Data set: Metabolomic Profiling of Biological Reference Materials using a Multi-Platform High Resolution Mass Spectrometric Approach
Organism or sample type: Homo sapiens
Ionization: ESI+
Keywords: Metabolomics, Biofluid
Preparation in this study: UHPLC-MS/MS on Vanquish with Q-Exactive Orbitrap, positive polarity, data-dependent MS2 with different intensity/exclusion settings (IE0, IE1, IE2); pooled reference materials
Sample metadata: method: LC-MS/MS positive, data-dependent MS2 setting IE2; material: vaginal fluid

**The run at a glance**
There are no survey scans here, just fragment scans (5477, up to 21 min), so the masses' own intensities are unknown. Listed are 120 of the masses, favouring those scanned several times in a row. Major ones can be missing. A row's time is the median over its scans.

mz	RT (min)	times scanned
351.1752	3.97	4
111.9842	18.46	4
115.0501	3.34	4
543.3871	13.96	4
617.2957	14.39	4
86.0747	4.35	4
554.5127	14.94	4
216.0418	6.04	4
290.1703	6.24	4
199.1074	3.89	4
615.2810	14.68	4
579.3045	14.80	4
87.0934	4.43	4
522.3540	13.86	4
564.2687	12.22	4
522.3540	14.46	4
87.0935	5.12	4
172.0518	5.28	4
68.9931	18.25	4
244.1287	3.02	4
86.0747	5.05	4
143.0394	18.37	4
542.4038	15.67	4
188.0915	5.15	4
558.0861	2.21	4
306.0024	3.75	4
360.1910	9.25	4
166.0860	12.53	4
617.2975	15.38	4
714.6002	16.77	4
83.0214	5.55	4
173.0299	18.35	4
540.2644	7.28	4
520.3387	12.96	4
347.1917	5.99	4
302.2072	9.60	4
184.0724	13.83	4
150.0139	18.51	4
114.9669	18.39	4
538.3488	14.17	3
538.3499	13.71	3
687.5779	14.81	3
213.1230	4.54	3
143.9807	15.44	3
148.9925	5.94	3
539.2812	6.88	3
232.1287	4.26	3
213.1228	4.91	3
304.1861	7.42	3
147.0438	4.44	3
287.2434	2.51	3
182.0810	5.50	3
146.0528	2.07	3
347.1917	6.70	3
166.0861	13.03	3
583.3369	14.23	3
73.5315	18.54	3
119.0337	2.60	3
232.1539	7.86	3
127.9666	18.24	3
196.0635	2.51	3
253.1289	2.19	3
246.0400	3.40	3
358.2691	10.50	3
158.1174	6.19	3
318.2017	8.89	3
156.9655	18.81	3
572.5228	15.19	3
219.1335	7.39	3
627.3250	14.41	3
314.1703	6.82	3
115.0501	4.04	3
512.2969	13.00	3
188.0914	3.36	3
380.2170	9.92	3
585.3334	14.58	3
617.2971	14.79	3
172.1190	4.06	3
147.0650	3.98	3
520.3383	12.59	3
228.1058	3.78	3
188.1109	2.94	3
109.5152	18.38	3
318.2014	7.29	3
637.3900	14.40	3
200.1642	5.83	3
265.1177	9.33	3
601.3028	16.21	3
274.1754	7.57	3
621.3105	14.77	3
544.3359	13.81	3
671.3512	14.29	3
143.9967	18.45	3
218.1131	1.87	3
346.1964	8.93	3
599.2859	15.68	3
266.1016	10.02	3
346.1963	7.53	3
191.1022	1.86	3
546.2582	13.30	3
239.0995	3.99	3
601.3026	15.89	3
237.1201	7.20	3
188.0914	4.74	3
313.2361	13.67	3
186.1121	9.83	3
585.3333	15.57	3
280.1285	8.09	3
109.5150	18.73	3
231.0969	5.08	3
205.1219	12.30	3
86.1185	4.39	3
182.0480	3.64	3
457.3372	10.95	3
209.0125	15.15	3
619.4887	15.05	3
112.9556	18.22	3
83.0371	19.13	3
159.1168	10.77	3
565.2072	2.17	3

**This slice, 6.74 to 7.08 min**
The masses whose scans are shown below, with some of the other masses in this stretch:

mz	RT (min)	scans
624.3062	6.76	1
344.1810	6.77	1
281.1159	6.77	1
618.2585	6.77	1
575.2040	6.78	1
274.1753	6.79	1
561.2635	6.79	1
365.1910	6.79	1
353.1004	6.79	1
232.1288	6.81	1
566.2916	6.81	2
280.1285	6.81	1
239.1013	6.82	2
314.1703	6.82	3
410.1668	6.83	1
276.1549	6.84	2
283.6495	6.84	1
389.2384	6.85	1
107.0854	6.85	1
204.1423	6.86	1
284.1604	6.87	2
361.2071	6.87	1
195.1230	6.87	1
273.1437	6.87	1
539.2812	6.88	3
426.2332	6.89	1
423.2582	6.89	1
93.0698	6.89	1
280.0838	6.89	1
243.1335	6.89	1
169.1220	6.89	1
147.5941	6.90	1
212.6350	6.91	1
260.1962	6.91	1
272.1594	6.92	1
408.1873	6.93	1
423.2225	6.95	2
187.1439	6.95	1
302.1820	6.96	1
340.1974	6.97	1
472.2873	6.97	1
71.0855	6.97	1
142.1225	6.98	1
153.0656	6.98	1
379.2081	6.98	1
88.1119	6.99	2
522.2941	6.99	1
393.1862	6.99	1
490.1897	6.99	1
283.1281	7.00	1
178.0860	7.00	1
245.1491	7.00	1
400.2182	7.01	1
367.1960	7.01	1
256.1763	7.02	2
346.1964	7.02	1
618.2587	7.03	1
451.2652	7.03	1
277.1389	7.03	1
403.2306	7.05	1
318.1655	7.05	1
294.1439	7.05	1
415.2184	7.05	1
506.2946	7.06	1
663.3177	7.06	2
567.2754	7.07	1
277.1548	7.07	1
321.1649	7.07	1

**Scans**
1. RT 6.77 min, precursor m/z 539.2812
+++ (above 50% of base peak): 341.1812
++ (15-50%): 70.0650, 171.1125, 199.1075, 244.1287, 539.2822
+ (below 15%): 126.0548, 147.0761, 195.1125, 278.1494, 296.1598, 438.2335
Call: Likely formula C24H38N6O8 ([M+H]+, ion C24H39N6O8+). (p = 1.00).
Assigned peaks: 70.0650 C4H8N+ | 147.0761 C5H11N2O3+ | 171.1125 C8H15N2O2+ | 195.1125 C10H15N2O2+ | 199.1075 C9H15N2O3+ | 244.1287 C10H18N3O4+ | 278.1494 C14H20N3O3+ | 296.1598 C14H22N3O4+ | 341.1812 C15H25N4O5+ | 438.2335 C20H32N5O6+ | 539.2822 C24H39N6O8+ (precursor)
Possible structures for C24H38N6O8 [M+H]+ (probability): CC(O)C(N)C(=O)N1CCCC1C(=O)N1CCCC1C(=O)N1CCCC1C(=O)NC(CCC(N)=O)C(=O)O (in silico), p=20% | something else, p=80%

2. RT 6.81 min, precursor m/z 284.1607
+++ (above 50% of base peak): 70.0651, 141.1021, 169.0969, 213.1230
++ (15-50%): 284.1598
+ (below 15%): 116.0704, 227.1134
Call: Likely Ala-Pro-Pro, CC(N)C(=O)N1CCCC1C(=O)N1CCCC1C(=O)O or a close isomer (C13H21N3O4, [M+H]+). (p = 0.77).
Assigned peaks: 70.0651 C4H8N+ | 116.0704 C5H10NO2+ | 141.1021 C7H13N2O+ | 169.0969 C8H13N2O2+ | 213.1230 C10H17N2O3+ | 284.1598 C13H22N3O4+ (precursor)

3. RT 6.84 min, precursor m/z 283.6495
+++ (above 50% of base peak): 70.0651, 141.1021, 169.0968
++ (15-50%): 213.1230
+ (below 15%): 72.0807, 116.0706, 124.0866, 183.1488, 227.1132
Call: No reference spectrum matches. Formula: undetermined. By mass alone: 72.0807 C4H10N+, 70.0651 C4H8N+.

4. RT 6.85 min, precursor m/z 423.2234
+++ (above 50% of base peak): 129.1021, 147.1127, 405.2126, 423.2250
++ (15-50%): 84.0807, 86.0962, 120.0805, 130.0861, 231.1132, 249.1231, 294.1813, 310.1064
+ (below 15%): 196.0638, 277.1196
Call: [M+H]+ of C20H30N4O6; a weak lead is glutamylphenylalanyllysine, NCCCCC(NC(=O)C(Cc1ccccc1)NC(=O)C(N)CCC(=O)O)C(=O)O or something close to it. (p = 0.67).
Assigned peaks: 84.0807 C5H10N+ | 86.0962 C5H12N+ | 120.0805 C8H10N+ | 129.1021 C6H13N2O+ | 130.0861 C6H12NO2+ | 147.1127 C6H15N2O2+ | 196.0638 C12H8N2O+• | 231.1132 C13H15N2O2+ | 249.1231 C13H17N2O3+ | 277.1196 C17H15N3O+• | 294.1813 C15H24N3O3+ | 405.2126 C20H29N4O5+ | 423.2250 C20H31N4O6+ (precursor)

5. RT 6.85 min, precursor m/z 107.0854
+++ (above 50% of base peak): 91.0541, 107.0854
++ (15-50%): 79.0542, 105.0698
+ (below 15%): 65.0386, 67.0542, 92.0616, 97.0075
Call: Composition C8H11+; not identified further. (p = 1.00).
Assigned peaks: 65.0386 C5H5+ | 67.0542 C5H7+ | 79.0542 C6H7+ | 91.0541 C7H7+ | 107.0854 C8H11+ (precursor)

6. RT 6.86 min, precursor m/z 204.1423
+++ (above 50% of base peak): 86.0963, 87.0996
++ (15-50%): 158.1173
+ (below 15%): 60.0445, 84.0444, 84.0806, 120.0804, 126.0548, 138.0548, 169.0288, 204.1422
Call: Likely formula C10H21NOS ([M+H]+, ion C10H22NOS+). Much of the strong signal is not assigned to this ion.

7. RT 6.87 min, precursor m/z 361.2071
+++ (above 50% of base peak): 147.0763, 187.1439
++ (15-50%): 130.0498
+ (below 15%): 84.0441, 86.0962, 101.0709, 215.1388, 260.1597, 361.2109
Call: Likely formula C15H28N4O6 ([M+H]+, ion C15H29N4O6+). (p = 1.00).
Assigned peaks: 84.0441 C4H6NO+ | 86.0962 C5H12N+ | 101.0709 C4H9N2O+ | 130.0498 C5H8NO3+ | 147.0763 C5H11N2O3+ | 187.1439 C9H19N2O2+ | 215.1388 C10H19N2O3+ | 260.1597 C11H22N3O4+ | 361.2109 C15H29N4O6+ (precursor)

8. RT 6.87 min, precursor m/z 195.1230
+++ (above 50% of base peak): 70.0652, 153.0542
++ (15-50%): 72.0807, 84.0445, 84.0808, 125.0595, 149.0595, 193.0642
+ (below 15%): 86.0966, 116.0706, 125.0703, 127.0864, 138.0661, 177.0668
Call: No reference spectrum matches. Formula: undetermined. By mass alone: 138.0661 C6H8N3O+, 127.0864 C6H11N2O+, 116.0706 C5H10NO2+, 86.0966 C5H12N+, 84.0808 C5H10N+, 84.0445 C4H6NO+, 72.0807 C4H10N+, 70.0652 C4H8N+.

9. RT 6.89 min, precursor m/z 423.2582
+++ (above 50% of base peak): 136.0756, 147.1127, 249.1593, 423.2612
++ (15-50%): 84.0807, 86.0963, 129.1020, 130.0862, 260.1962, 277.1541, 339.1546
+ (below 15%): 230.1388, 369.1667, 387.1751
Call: [M+H]+ of C21H34N4O5; a weak lead is tyrosylisoleucyllysine, CCC(C)C(NC(=O)C(N)Cc1ccc(O)cc1)C(=O)NC(CCCCN)C(=O)O or something close to it. (p = 0.52). Likely class: Polypeptides.
Assigned peaks: 84.0807 C5H10N+ | 86.0963 C5H12N+ | 129.1020 C6H13N2O+ | 130.0862 C6H12NO2+ | 136.0756 C8H10NO+ | 147.1127 C6H15N2O2+ | 249.1593 C14H21N2O2+ | 260.1962 C12H26N3O3+ | 277.1541 C15H21N2O3+ | 423.2612 C21H35N4O5+ (precursor)

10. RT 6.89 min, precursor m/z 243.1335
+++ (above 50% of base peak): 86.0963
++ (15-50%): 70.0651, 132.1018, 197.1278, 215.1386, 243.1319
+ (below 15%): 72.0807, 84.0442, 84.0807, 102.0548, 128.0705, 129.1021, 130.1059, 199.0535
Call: Likely formula C11H18N2O4 ([M+H]+, ion C11H19N2O4+). (p = 0.89).
Assigned peaks: 70.0651 C4H8N+ | 72.0807 C4H10N+ | 84.0442 C4H6NO+ | 84.0807 C5H10N+ | 86.0963 C5H12N+ | 102.0548 C4H8NO2+ | 128.0705 C6H10NO2+ | 129.1021 C6H13N2O+ | 132.1018 C6H14NO2+ | 197.1278 C10H17N2O2+ | 215.1386 C10H19N2O3+ | 243.1319 C11H19N2O4+ (precursor)
Possible structures for C11H18N2O4 [M+H]+ (probability): CC(C)CC1NC(=O)C(CCC(=O)O)NC1=O, p=17% | something else, p=83%

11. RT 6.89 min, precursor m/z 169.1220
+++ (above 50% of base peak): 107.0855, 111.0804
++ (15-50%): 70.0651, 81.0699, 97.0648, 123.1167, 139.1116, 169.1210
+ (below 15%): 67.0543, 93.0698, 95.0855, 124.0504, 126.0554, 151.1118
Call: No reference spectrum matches. Formula: undetermined. Losses from the precursor: H2O to 151.1118, CH2O to 139.1116, CH2O2 to 123.1167. By mass alone: 151.1118 C10H15O+, 139.1116 C9H15O+, 123.1167 C9H15+, 111.0804 C7H11O+, 107.0855 C8H11+, 97.0648 C6H9O+, 95.0855 C7H11+, 93.0698 C7H9+, 81.0699 C6H9+, 67.0543 C5H7+.

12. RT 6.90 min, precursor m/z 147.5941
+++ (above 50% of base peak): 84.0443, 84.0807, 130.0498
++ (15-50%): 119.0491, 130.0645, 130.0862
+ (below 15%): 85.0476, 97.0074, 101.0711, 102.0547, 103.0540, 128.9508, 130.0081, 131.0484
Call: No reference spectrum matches. Formula: undetermined.

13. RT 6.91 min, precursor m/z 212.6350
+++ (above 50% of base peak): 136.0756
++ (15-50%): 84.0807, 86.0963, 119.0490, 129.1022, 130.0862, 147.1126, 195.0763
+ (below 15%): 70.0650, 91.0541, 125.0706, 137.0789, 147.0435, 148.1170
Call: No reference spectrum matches. Formula: undetermined.

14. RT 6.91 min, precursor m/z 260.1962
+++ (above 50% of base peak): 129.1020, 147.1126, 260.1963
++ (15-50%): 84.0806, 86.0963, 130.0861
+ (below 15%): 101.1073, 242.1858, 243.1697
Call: Composition C12H26N3O3+; not identified further. (p = 1.00).
Assigned peaks: 84.0806 C5H10N+ | 86.0963 C5H12N+ | 101.1073 C5H13N2+ | 129.1020 C6H13N2O+ | 130.0861 C6H12NO2+ | 147.1126 C6H15N2O2+ | 242.1858 C12H24N3O2+ | 260.1963 C12H26N3O3+ (precursor)

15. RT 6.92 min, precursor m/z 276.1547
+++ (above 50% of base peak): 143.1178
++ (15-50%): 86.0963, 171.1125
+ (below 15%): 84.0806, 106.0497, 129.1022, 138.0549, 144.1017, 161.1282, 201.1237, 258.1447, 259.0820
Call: Likely formula C11H21N3O5 ([M+H]+, ion C11H22N3O5+). (p = 0.94).
Assigned peaks: 84.0806 C5H10N+ | 86.0963 C5H12N+ | 106.0497 C3H8NO3+ | 129.1022 C6H13N2O+ | 143.1178 C7H15N2O+ | 144.1017 C7H14NO2+ | 161.1282 C7H17N2O2+ | 171.1125 C8H15N2O2+ | 201.1237 C9H17N2O3+ | 258.1447 C11H20N3O4+
Possible structures for C11H21N3O5 [M+H]+ (probability): Gly-Leu-Ser, CC(C)CC(NC(=O)CN)C(=O)NC(CO)C(=O)O, p=15% | something else, p=85%

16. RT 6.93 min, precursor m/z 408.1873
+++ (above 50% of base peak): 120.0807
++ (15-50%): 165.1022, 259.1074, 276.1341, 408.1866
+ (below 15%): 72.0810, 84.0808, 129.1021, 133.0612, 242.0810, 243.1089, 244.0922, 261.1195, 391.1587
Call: Tentative composition C18H26N5O6+. (p = 0.88).
Assigned peaks: 120.0807 C8H10N+ | 129.1021 C6H13N2O+ | 165.1022 C9H13N2O+ | 242.0810 C14H12NO3+ | 243.1089 C9H15N4O4+ | 244.0922 C9H14N3O5+ | 259.1074 C14H15N2O3+ | 261.1195 C9H17N4O5+ | 276.1341 C14H18N3O3+ | 408.1866 C18H26N5O6+ (precursor)
Possible structures for C18H25N5O6 [M+H]+ (probability): Phe-Gln-Asn, NC(=O)CCC(NC(=O)C(N)Cc1ccccc1)C(=O)NC(CC(N)=O)C(=O)O, p=14% | Gln-Phe-Asn, NC(=O)CCC(N)C(=O)NC(Cc1ccccc1)C(=O)NC(CC(N)=O)C(=O)O, p=4% | NC(=O)CCC(NC(=O)C(N)Cc1ccccc1)C(=O)NC(CC(=O)O)C(N)=O (in silico), p=4% | NC(=O)CCC(NC(=O)C(N)CC(=O)O)C(=O)NC(Cc1ccccc1)C(N)=O (in silico), p=3% | something else, p=75%

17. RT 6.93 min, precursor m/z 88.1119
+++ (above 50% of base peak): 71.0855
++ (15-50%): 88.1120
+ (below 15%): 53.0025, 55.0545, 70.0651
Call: Composition C5H14N+; not identified further. (p = 0.93).
Assigned peaks: 71.0855 C5H11+ | 88.1120 C5H14N+ (precursor)

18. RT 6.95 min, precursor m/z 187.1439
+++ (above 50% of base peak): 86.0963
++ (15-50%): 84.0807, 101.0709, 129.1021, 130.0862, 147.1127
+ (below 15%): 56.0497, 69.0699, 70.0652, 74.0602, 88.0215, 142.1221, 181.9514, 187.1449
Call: Composition C9H19N2O2+; not identified further. A better scan would help confirm this. (p = 0.97).
Assigned peaks: 56.0497 C3H6N+ | 69.0699 C5H9+ | 70.0652 C4H8N+ | 74.0602 C3H8NO+ | 84.0807 C5H10N+ | 86.0963 C5H12N+ | 101.0709 C4H9N2O+ | 129.1021 C6H13N2O+ | 130.0862 C6H12NO2+ | 142.1221 C8H16NO+ | 147.1127 C6H15N2O2+ | 187.1449 C9H19N2O2+ (precursor)

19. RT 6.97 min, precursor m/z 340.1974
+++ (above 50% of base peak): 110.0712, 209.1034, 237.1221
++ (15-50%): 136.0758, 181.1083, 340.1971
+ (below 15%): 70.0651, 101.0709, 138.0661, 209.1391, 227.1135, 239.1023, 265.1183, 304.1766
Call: Likely formula C15H25N5O4 ([M+H]+, ion C15H26N5O4+). (p = 0.99).
Assigned peaks: 70.0651 C4H8N+ | 101.0709 C4H9N2O+ | 110.0712 C5H8N3+ | 136.0758 C8H10NO+ | 138.0661 C6H8N3O+ | 181.1083 C8H13N4O+ | 209.1034 C9H13N4O2+ | 209.1391 C10H17N4O+ | 227.1135 C9H15N4O3+ | 239.1023 C11H15N2O4+ | 265.1183 C13H17N2O4+ | 304.1766 C15H22N5O2+ | 340.1971 C15H26N5O4+ (precursor)
Possible structures for C15H25N5O4 [M+H]+ (probability): CCC(C)C(NC(=O)C(C)NC(=O)C(N)Cc1cnc[nH]1)C(=O)O, p=8% | CC(C)CC(NC(=O)C(C)NC(=O)C(N)Cc1cnc[nH]1)C(=O)O, p=6% | something else, p=86%

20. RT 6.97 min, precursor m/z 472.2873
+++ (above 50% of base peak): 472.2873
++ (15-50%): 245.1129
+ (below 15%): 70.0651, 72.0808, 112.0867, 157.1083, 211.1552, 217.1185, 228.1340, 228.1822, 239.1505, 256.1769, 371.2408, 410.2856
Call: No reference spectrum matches. Formula candidates: C20H38N7O6+ 0.12. By mass alone: 157.1083 C6H13N4O+, 112.0867 C5H10N3+, 72.0808 C4H10N+, 70.0651 C4H8N+.

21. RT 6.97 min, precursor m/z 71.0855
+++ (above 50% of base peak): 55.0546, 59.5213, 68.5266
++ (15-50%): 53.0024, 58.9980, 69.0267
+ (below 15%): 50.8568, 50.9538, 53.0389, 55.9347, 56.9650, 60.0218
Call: Tentative composition C5H11+. Another ion of the same compound would help confirm this.

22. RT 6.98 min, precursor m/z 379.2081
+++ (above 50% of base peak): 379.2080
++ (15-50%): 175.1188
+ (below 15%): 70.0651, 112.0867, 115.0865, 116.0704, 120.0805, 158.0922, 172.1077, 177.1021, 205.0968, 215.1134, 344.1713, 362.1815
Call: [M+H]+ of C17H26N6O4; a weak lead is Phe-Gly-Arg, NC(N)=NCCCC(NC(=O)CNC(=O)C(N)Cc1ccccc1)C(=O)O or something close to it. (p = 0.67).
Assigned peaks: 70.0651 C4H8N+ | 112.0867 C5H10N3+ | 115.0865 C5H11N2O+ | 116.0704 C5H10NO2+ | 120.0805 C8H10N+ | 158.0922 C6H12N3O2+ | 172.1077 C7H14N3O2+ | 175.1188 C6H15N4O2+ | 177.1021 C10H13N2O+ | 205.0968 C11H13N2O2+ | 215.1134 C8H15N4O3+ | 344.1713 C17H22N5O3+ | 362.1815 C17H24N5O4+ | 379.2080 C17H27N6O4+ (precursor)

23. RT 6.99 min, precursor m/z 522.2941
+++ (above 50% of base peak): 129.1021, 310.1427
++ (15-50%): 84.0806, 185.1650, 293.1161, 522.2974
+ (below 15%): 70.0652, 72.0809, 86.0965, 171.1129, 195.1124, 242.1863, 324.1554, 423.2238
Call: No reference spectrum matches. Formula: undetermined. By mass alone: 129.1021 C6H13N2O+, 86.0965 C5H12N+, 84.0806 C5H10N+, 72.0809 C4H10N+, 70.0652 C4H8N+.

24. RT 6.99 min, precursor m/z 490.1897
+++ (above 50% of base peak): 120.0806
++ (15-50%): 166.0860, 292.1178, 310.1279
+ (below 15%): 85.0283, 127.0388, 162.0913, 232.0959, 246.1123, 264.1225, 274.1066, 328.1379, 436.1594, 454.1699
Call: Likely formula C21H31NO12 ([M+H]+, ion C21H32NO12+). (p = 0.96). Likely class: Carboxylic acids and derivatives.
Assigned peaks: 120.0806 C8H10N+ | 127.0388 C6H7O3+ | 166.0860 C9H12NO2+ | 246.1123 C14H16NO3+ | 264.1225 C14H18NO4+ | 292.1178 C15H18NO5+ | 310.1279 C15H20NO6+ | 328.1379 C15H22NO7+ | 436.1594 C21H26NO9+ | 454.1699 C21H28NO10+

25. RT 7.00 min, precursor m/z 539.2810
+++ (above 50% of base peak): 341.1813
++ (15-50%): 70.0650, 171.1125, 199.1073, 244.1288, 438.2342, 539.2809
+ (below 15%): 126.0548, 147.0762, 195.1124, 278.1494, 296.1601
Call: Likely formula C24H38N6O8 ([M+H]+, ion C24H39N6O8+). (p = 1.00). Likely class: Polypeptides.
Assigned peaks: 70.0650 C4H8N+ | 126.0548 C6H8NO2+ | 147.0762 C5H11N2O3+ | 171.1125 C8H15N2O2+ | 195.1124 C10H15N2O2+ | 199.1073 C9H15N2O3+ | 244.1288 C10H18N3O4+ | 278.1494 C14H20N3O3+ | 296.1601 C14H22N3O4+ | 341.1813 C15H25N4O5+ | 438.2342 C20H32N5O6+ | 539.2809 C24H39N6O8+ (precursor)
Possible structures for C24H38N6O8 [M+H]+ (probability): CC(O)C(N)C(=O)N1CCCC1C(=O)N1CCCC1C(=O)N1CCCC1C(=O)NC(CCC(N)=O)C(=O)O (in silico), p=20% | something else, p=80%

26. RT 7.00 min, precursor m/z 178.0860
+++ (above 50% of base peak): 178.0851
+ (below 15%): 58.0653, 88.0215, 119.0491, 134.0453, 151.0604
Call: Likely formula C10H11NO2 ([M+H]+, ion C10H12NO2+). (p = 0.90).
Assigned peaks: 58.0653 C3H8N+ | 119.0491 C8H7O+ | 178.0851 C10H12NO2+ (precursor)

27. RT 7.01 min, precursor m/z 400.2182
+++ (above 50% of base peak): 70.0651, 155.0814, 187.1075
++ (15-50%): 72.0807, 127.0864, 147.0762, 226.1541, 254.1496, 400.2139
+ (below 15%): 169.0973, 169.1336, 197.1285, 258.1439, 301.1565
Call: Tentative composition C17H30N5O6+. (p = 0.89).
Assigned peaks: 70.0651 C4H8N+ | 72.0807 C4H10N+ | 127.0864 C6H11N2O+ | 147.0762 C5H11N2O3+ | 155.0814 C7H11N2O2+ | 169.0973 C8H13N2O2+ | 169.1336 C9H17N2O+ | 187.1075 C8H15N2O3+ | 197.1285 C10H17N2O2+ | 226.1541 C11H20N3O2+ | 254.1496 C12H20N3O3+ | 258.1439 C11H20N3O4+ | 400.2139 C17H30N5O6+ (precursor)

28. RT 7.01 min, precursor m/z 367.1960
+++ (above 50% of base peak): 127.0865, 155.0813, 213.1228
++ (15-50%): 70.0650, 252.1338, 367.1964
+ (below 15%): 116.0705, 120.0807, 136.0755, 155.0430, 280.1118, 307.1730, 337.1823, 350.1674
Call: [M+H]+ of C17H26N4O5; a weak lead is NCC(=O)N1CCCC1C(=O)N1CCCC1C(=O)N1CCCC1C(=O)O or something close to it. (p = 0.64).
Assigned peaks: 70.0650 C4H8N+ | 116.0705 C5H10NO2+ | 120.0807 C8H10N+ | 127.0865 C6H11N2O+ | 136.0755 C8H10NO+ | 155.0813 C7H11N2O2+ | 213.1228 C10H17N2O3+ | 252.1338 C12H18N3O3+ | 367.1964 C17H27N4O5+ (precursor)

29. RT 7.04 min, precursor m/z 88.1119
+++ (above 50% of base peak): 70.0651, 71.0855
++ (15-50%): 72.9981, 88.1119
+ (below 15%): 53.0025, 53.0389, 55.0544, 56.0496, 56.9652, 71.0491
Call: Composition C5H14N+; not identified further. A better scan would help confirm this.

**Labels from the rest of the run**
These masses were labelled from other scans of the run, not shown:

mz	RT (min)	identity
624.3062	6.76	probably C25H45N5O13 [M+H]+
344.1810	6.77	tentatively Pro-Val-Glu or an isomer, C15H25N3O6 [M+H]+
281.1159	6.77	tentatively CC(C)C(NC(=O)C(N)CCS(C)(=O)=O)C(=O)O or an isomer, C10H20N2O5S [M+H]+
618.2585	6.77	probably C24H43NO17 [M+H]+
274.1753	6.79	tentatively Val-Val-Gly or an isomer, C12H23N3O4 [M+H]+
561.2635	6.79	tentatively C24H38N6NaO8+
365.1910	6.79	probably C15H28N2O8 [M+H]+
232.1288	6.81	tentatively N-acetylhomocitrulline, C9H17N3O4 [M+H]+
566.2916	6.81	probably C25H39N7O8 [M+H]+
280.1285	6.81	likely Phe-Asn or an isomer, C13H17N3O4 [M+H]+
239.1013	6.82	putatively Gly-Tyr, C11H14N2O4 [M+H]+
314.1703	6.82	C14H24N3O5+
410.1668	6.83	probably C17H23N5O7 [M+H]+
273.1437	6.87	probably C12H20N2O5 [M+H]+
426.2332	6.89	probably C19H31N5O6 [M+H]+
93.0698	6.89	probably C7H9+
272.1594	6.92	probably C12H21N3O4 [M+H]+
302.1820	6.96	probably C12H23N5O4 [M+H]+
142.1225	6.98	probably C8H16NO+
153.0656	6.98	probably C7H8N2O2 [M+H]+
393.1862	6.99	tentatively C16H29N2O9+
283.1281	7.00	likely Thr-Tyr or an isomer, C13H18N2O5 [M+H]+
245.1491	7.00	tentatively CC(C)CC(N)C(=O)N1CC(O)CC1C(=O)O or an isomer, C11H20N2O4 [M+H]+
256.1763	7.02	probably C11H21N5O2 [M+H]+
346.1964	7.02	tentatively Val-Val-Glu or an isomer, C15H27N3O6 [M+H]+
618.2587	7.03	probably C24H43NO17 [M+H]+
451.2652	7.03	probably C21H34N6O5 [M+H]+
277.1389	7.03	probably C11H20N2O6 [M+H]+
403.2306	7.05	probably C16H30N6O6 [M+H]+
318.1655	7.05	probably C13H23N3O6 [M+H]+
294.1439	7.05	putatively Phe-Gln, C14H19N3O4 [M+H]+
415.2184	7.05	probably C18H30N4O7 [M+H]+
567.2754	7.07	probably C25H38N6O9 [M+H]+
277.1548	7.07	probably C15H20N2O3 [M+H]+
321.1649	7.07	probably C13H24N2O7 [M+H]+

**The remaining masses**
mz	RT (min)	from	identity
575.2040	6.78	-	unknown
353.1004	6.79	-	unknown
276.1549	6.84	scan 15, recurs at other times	probably C11H21N3O5 [M+H]+ (perhaps background, or a peak's tail)
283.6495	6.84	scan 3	unknown
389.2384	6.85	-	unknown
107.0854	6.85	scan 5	C8H11+
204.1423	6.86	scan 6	probably C10H21NOS [M+H]+ (the spectrum may be mixed)
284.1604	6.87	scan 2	likely Ala-Pro-Pro or an isomer, C13H21N3O4 [M+H]+
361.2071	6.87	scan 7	probably C15H28N4O6 [M+H]+
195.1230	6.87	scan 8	unknown
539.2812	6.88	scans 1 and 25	probably C24H38N6O8 [M+H]+
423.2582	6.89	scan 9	tentatively tyrosylisoleucyllysine or an isomer, C21H34N4O5 [M+H]+
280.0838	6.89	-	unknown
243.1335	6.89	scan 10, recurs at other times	probably C11H18N2O4 [M+H]+ (perhaps background, or a peak's tail)
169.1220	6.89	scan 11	unknown
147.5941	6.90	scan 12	unknown
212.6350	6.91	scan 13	unknown
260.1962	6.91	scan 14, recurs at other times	C12H26N3O3+ (perhaps background, or a peak's tail)
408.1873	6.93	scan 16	tentatively C18H26N5O6+
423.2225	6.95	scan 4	tentatively glutamylphenylalanyllysine or an isomer, C20H30N4O6 [M+H]+
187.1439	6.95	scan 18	probably C9H19N2O2+
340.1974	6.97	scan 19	probably C15H25N5O4 [M+H]+
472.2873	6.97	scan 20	unknown
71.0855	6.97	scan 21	tentatively C5H11+
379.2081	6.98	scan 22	tentatively Phe-Gly-Arg or an isomer, C17H26N6O4 [M+H]+
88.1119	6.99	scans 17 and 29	C5H14N+
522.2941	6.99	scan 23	unknown
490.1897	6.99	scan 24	probably C21H31NO12 [M+H]+
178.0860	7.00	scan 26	probably C10H11NO2 [M+H]+
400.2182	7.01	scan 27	tentatively C17H30N5O6+
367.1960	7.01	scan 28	tentatively NCC(=O)N1CCCC1C(=O)N1CCCC1C(=O)N1CCCC1C(=O)O or an isomer, C17H26N4O5 [M+H]+
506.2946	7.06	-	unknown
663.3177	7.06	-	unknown